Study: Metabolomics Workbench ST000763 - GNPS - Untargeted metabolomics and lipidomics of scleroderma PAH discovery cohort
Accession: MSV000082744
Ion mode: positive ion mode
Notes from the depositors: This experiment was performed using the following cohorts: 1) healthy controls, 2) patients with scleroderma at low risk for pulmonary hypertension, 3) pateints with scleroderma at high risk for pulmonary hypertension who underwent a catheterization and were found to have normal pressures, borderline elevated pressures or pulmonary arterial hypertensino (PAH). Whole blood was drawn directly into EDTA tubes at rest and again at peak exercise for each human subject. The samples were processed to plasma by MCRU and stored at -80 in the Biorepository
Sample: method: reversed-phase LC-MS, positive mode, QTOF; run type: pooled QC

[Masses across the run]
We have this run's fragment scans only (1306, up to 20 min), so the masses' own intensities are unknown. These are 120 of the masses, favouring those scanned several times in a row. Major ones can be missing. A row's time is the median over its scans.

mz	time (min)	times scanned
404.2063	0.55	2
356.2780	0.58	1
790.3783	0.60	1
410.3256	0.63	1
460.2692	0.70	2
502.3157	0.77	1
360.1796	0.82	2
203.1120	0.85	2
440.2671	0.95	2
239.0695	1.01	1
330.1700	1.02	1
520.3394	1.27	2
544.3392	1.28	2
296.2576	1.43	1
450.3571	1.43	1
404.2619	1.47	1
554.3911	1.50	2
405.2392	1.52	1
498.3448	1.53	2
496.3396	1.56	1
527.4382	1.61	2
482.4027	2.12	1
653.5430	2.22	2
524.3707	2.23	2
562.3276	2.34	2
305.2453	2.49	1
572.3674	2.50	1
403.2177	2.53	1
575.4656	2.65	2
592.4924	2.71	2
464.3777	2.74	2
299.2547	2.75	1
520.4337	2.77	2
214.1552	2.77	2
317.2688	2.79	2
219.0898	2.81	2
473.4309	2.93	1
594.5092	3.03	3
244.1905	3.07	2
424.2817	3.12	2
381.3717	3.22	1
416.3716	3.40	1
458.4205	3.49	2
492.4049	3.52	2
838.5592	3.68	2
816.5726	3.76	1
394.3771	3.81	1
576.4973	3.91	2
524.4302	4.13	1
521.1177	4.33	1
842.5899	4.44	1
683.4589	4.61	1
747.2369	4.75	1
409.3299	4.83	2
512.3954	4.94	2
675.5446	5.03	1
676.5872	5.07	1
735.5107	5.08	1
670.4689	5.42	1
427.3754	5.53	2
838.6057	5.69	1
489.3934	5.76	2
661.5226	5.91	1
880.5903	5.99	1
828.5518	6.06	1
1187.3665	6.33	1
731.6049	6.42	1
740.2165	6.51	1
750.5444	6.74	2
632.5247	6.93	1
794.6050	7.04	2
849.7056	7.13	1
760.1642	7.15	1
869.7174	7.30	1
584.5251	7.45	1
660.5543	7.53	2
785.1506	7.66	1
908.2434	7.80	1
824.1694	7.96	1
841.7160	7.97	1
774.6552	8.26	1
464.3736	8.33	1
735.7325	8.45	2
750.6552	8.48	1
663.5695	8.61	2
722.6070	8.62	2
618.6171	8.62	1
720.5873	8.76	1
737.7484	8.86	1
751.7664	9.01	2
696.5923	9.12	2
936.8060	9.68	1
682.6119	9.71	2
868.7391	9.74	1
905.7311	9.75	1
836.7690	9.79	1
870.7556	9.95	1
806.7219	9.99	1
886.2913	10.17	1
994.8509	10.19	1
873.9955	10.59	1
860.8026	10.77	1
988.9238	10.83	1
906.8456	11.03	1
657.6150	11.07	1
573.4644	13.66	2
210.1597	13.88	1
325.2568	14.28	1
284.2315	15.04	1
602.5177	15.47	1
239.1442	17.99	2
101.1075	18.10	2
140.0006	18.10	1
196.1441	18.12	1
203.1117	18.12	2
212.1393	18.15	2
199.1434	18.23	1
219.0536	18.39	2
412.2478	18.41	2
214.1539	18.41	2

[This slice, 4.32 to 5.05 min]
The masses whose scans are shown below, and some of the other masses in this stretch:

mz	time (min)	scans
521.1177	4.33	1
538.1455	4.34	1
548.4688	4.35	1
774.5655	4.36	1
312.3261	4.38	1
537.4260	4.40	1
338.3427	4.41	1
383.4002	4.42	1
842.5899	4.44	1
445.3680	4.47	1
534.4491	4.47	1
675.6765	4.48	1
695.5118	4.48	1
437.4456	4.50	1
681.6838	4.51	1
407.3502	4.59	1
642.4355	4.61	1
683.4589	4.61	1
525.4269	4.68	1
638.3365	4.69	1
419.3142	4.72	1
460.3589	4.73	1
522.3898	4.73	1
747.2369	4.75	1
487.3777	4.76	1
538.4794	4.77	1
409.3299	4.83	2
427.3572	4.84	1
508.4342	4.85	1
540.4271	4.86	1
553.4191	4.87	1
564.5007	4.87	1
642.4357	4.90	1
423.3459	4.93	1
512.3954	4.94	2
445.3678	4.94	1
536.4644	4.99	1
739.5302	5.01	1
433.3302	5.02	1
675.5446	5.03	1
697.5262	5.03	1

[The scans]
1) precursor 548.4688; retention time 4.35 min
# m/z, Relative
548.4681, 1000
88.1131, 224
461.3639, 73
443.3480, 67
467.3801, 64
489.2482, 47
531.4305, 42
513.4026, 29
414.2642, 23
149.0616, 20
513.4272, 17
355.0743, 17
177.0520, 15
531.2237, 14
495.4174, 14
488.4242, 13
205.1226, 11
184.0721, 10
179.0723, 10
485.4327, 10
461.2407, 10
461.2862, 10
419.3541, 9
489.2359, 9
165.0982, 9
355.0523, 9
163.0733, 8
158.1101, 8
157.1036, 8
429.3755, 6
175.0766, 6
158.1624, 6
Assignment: Ion formula probably C34H62NO4+. This scan alone may not settle the call.
Peak formulas, by exact mass: m/z 205.1226 C13H17O2+; m/z 419.3541 C27H47O3+; m/z 461.3639 C29H49O4+ (C5H13N lost); m/z 495.4174 C34H55O2+ (2 H2O + NH3 lost); m/z 548.4681 C34H62NO4+ (precursor)

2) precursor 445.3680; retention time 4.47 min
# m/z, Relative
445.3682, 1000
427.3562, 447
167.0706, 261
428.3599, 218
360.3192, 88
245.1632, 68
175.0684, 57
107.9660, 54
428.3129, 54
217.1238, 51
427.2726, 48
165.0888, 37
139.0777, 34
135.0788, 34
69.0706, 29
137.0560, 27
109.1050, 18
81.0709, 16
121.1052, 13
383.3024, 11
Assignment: Ion formula probably C29H49O3+.
Peak formulas, by exact mass: m/z 69.0706 C5H9+; m/z 167.0706 C9H11O3+; m/z 217.1238 C14H17O2+; m/z 427.3562 C29H47O2+ (H2O lost); m/z 445.3682 C29H49O3+ (precursor)
Chance of each structure for C29H48O3 [M+H]+: b-hydroxy-4b-methyl-5a-cholest-7-ene-4a-carboxylate, CC(C)CCCC(C)C1CCC2C3=CCC4C(C)(CCC(O)C4(C)C(=O)O)C3CCC21C: 0.13; CC(C)CCCC(C)C1CCC2C3CCC4C(C)(C)OC5CC(=O)OCC54C3CCC12C: 0.03; not listed: 0.84

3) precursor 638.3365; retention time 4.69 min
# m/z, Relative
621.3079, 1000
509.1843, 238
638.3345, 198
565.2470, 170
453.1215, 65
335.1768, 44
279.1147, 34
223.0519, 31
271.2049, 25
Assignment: Ion formula probably C33H54NO7P2+.
Peak formulas, by exact mass: m/z 453.1215 C21H27O7P2+; m/z 509.1843 C25H35O7P2+; m/z 565.2470 C29H43O7P2+ (C4H11N lost); m/z 621.3079 C33H51O7P2+ (NH3 lost); m/z 638.3345 C33H54NO7P2+ (precursor)
Chance of each structure for C33H50O7P2 [M+NH4]+: CC(C)(C)c1ccc(OP2OCC3(CO2)COP(=O)(Oc2ccc(C(C)(C)C)cc2C(C)(C)C)OC3)c(C(C)(C)C)c1: 0.39; not listed: 0.61

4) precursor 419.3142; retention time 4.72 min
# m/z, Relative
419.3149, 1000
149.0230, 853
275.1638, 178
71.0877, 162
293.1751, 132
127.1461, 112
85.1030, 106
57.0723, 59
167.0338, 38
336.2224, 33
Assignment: Likely formula C26H42O4 ([M+H]+, ion C26H43O4+). This scan alone may not settle the call.
Peak formulas, by exact mass: m/z 149.0230 C8H5O3+; m/z 167.0338 C8H7O4+; m/z 275.1638 C17H23O3+; m/z 293.1751 C17H25O4+; m/z 419.3149 C26H43O4+ (precursor)
Chance of each structure for C26H42O4 [M+H]+: Bis(3,5,5-trimethylhexyl) phthalate, CC(CCOC(=O)c1ccccc1C(=O)OCCC(C)CC(C)(C)C)CC(C)(C)C: 0.08; bis(4,5-dimethylheptyl) benzene-1,2-dicarboxylate, CCC(C)C(C)CCCOC(=O)c1ccccc1C(=O)OCCCC(C)C(C)CC: 0.04; bis(4,6-dimethylheptyl) benzene-1,2-dicarboxylate, CC(C)CC(C)CCCOC(=O)c1ccccc1C(=O)OCCCC(C)CC(C)C: 0.03; bis(4,5,5-trimethylhexyl) benzene-1,2-dicarboxylate, CC(CCCOC(=O)c1ccccc1C(=O)OCCCC(C)C(C)(C)C)C(C)(C)C: 0.03; not listed: 0.82

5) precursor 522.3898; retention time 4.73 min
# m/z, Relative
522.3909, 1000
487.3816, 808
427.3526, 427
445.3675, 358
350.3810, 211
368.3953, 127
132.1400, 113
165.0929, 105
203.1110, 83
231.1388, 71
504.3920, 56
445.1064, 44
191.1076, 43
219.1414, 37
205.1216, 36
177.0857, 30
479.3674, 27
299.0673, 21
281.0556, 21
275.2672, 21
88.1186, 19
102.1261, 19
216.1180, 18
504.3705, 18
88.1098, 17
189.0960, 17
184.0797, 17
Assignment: A weak lead: LPE O-22:1, C27H56NO6P, [M+H]+. This scan alone may not settle the call.
Peak formulas, by exact mass: m/z 191.1076 C12H15O2+; m/z 205.1216 C13H17O2+; m/z 231.1388 C15H19O2+; m/z 350.3810 C24H48N+; m/z 522.3909 C27H57NO6P+ (precursor)

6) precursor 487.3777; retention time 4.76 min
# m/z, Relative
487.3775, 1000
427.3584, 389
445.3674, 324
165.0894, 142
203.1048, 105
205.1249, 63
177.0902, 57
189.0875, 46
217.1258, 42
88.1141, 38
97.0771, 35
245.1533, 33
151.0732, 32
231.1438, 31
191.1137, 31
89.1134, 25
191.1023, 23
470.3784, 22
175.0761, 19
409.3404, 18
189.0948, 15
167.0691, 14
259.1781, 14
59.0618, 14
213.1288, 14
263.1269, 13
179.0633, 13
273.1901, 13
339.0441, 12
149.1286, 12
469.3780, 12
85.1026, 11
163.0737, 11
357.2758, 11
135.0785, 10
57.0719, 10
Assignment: Neutral losses: C2H2O to 445.3674, C2H4O2 to 427.3584. Fragments with one fitting formula: 97.0771 C5H9N2+.

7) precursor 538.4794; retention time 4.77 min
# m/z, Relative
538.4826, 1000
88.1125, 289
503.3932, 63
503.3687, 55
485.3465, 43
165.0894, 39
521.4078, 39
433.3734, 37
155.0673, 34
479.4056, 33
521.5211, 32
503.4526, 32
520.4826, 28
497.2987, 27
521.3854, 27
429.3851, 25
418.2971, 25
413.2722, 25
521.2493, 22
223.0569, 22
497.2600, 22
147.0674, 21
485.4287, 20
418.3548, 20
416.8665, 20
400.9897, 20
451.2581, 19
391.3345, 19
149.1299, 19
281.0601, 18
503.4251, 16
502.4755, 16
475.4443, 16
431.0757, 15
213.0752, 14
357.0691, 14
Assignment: Neutral losses: C3H9N to 479.4056. Fragments with one fitting formula: 88.1125 C5H14N+.

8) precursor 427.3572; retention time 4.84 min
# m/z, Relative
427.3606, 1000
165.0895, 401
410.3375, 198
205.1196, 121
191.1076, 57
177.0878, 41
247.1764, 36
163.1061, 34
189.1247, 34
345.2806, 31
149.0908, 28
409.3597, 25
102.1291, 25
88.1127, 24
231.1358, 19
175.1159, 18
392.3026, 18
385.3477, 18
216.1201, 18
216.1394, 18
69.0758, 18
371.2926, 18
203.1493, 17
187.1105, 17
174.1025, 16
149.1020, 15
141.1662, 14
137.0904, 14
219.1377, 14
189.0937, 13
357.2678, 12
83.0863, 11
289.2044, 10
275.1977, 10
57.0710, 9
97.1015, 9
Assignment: Ion formula probably C29H47O2+. This scan alone may not settle the call.

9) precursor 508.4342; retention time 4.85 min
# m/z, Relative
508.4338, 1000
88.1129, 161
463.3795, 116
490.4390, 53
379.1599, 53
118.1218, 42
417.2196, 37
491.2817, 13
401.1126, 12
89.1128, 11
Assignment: Neutral losses: C2H7N to 463.3795. Fragments with one fitting formula: 118.1218 C6H16NO+, 88.1129 C5H14N+.

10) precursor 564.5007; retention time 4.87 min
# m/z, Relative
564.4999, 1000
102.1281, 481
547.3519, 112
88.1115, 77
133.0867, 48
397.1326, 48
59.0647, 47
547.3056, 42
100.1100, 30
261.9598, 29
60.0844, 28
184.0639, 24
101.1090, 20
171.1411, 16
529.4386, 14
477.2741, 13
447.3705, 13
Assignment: Fragments with one fitting formula: 133.0867 C6H13O3+, 102.1281 C6H16N+, 88.1115 C5H14N+. Formula candidates: C35H66NO4+ 0.15.

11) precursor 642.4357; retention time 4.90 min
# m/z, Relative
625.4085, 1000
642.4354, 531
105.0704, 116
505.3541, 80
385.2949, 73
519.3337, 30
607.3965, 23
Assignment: Ion formula probably C38H60NO7+.
Peak formulas, by exact mass: m/z 105.0704 C8H9+; m/z 385.2949 C22H41O5+; m/z 505.3541 C30H49O6+; m/z 625.4085 C38H57O7+ (NH3 lost); m/z 642.4354 C38H60NO7+ (precursor)
Chance of each structure for C38H56O7 [M+NH4]+: CCCCCCCCCCCCCCCC(=O)OCC(O)C1OC(c2ccc(C)cc2)OC2COC(c3ccc(C)cc3)OC21 (in silico): 0.10; not listed: 0.90

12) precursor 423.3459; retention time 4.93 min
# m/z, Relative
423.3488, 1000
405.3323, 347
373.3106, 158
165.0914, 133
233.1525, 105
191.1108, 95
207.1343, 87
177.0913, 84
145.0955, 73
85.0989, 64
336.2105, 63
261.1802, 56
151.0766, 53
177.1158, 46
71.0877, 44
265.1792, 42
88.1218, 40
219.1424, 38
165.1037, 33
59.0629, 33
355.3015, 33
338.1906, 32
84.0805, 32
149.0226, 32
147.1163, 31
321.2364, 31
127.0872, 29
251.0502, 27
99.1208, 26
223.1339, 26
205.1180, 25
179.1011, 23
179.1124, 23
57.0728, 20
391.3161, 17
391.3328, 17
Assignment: Fragments with one fitting formula: 151.0766 C9H11O2+, 147.1163 C11H15+, 127.0872 C6H11N2O+, 84.0805 C5H10N+.

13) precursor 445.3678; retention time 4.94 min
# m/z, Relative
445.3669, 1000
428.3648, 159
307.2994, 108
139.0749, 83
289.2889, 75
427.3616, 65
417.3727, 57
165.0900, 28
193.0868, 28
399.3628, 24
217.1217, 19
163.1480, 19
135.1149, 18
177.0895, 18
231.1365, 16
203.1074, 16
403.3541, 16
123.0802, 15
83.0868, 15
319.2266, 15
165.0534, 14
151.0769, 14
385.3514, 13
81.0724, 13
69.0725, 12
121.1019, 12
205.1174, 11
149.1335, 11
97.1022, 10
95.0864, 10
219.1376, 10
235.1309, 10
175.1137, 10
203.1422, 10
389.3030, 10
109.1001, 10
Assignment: Ion formula probably C29H49O3+.
Peak formulas, by exact mass: m/z 95.0864 C7H11+; m/z 97.1022 C7H13+; m/z 121.1019 C9H13+; m/z 123.0802 C8H11O+; m/z 139.0749 C8H11O2+; m/z 149.1335 C11H17+; m/z 163.1480 C12H19+; m/z 193.0868 C11H13O3+; m/z 203.1074 C13H15O2+; m/z 203.1422 C14H19O+; m/z 217.1217 C14H17O2+; m/z 219.1376 C14H19O2+; m/z 289.2889 C21H37+; m/z 307.2994 C21H39O+; m/z 319.2266 C20H31O3+; m/z 399.3628 C28H47O+ (CH2O2 lost); m/z 417.3727 C28H49O2+ (CO lost); m/z 428.3648 C29H48O2+•; m/z 445.3669 C29H49O3+ (precursor)
Chance of each structure for C29H48O3 [M+H]+: Cc1c(C)c2c(c(C)c1O)CC(=O)C(C)(CCCC(C)CCCC(C)CCCC(C)C)O2: 0.07; Cc1c(C)c2c(c(C=O)c1O)CCC(C)(CCCC(C)CCCC(C)CCCC(C)C)O2: 0.06; Cc1c(C)c2c(c(C)c1O)C(=O)CC(C)(CCCC(C)CCCC(C)CCCC(C)C)O2: 0.04; not listed: 0.83

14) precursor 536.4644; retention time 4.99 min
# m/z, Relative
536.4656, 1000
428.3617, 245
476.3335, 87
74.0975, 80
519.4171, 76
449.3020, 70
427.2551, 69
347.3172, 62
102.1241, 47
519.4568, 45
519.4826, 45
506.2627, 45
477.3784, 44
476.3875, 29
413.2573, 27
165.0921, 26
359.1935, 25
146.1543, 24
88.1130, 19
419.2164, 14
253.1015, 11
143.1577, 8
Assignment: Fragments with one fitting formula: 165.0921 C10H13O2+, 146.1543 C8H20NO+, 88.1130 C5H14N+, 74.0975 C4H12N+.

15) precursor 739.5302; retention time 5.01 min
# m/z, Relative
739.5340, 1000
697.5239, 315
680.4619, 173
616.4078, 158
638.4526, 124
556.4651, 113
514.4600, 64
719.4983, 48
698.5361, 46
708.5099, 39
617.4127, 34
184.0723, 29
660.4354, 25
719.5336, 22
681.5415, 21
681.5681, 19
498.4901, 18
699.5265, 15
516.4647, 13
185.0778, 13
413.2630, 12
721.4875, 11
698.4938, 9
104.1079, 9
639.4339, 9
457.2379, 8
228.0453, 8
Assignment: Probably SM 34:2;O3, C39H77N2O7P, as [M+Na]+. This scan alone may not settle the call.
Peak formulas, by exact mass: m/z 498.4901 C31H64NO3+; m/z 680.4619 C36H68NNaO7P+ (C3H9N lost); m/z 697.5239 C37H75N2NaO6P+ (C2H2O lost); m/z 739.5340 C39H77N2NaO7P+ (precursor)

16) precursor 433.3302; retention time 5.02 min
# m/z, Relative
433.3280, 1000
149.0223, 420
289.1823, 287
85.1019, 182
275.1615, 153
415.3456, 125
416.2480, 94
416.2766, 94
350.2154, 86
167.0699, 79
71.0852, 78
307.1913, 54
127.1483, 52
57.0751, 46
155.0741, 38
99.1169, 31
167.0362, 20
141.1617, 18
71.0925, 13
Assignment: Fragments with one fitting formula: 127.1483 C9H19+, 99.1169 C7H15+, 85.1019 C6H13+, 71.0852 C5H11+.

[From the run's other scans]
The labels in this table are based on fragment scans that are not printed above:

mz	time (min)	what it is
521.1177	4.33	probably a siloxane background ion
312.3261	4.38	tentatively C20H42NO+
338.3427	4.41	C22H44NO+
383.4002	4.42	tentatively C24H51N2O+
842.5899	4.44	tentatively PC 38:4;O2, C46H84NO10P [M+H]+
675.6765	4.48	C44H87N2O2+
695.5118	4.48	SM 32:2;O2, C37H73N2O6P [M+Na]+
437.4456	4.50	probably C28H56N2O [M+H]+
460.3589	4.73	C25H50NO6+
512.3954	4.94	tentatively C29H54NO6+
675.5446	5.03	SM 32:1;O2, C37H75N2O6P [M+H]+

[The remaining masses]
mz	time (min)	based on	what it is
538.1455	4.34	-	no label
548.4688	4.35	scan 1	tentatively C34H62NO4+
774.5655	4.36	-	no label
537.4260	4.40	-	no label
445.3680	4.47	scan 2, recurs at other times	tentatively C29H49O3+ (perhaps background, or a peak's tail)
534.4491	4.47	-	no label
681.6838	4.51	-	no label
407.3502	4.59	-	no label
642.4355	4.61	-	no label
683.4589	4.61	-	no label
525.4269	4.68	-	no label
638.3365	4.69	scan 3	tentatively C33H54NO7P2+
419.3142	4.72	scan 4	probably C26H42O4 [M+H]+
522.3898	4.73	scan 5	tentatively LPE O-22:1, C27H56NO6P [M+H]+
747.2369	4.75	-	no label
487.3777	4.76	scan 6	no label
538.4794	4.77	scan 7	no label
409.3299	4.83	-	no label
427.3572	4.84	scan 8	tentatively C29H47O2+
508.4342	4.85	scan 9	no label
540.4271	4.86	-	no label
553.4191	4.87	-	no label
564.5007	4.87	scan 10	no label
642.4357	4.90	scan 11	tentatively C38H60NO7+
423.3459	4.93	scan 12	no label
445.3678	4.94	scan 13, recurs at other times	tentatively C29H49O3+ (perhaps background, or a peak's tail)
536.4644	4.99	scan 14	no label
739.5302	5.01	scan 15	likely SM 34:2;O3, C39H77N2O7P [M+Na]+
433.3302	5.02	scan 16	no label
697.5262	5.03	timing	probably [M+Na]+ of the molecule that gives 675.5446 (SM 32:1;O2)

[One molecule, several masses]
- At 5.03 min, 2 masses probably come from one molecule, SM 32:1;O2 (C37H75N2O6P): 675.5446 [M+H]+ and 697.5262 [M+Na]+.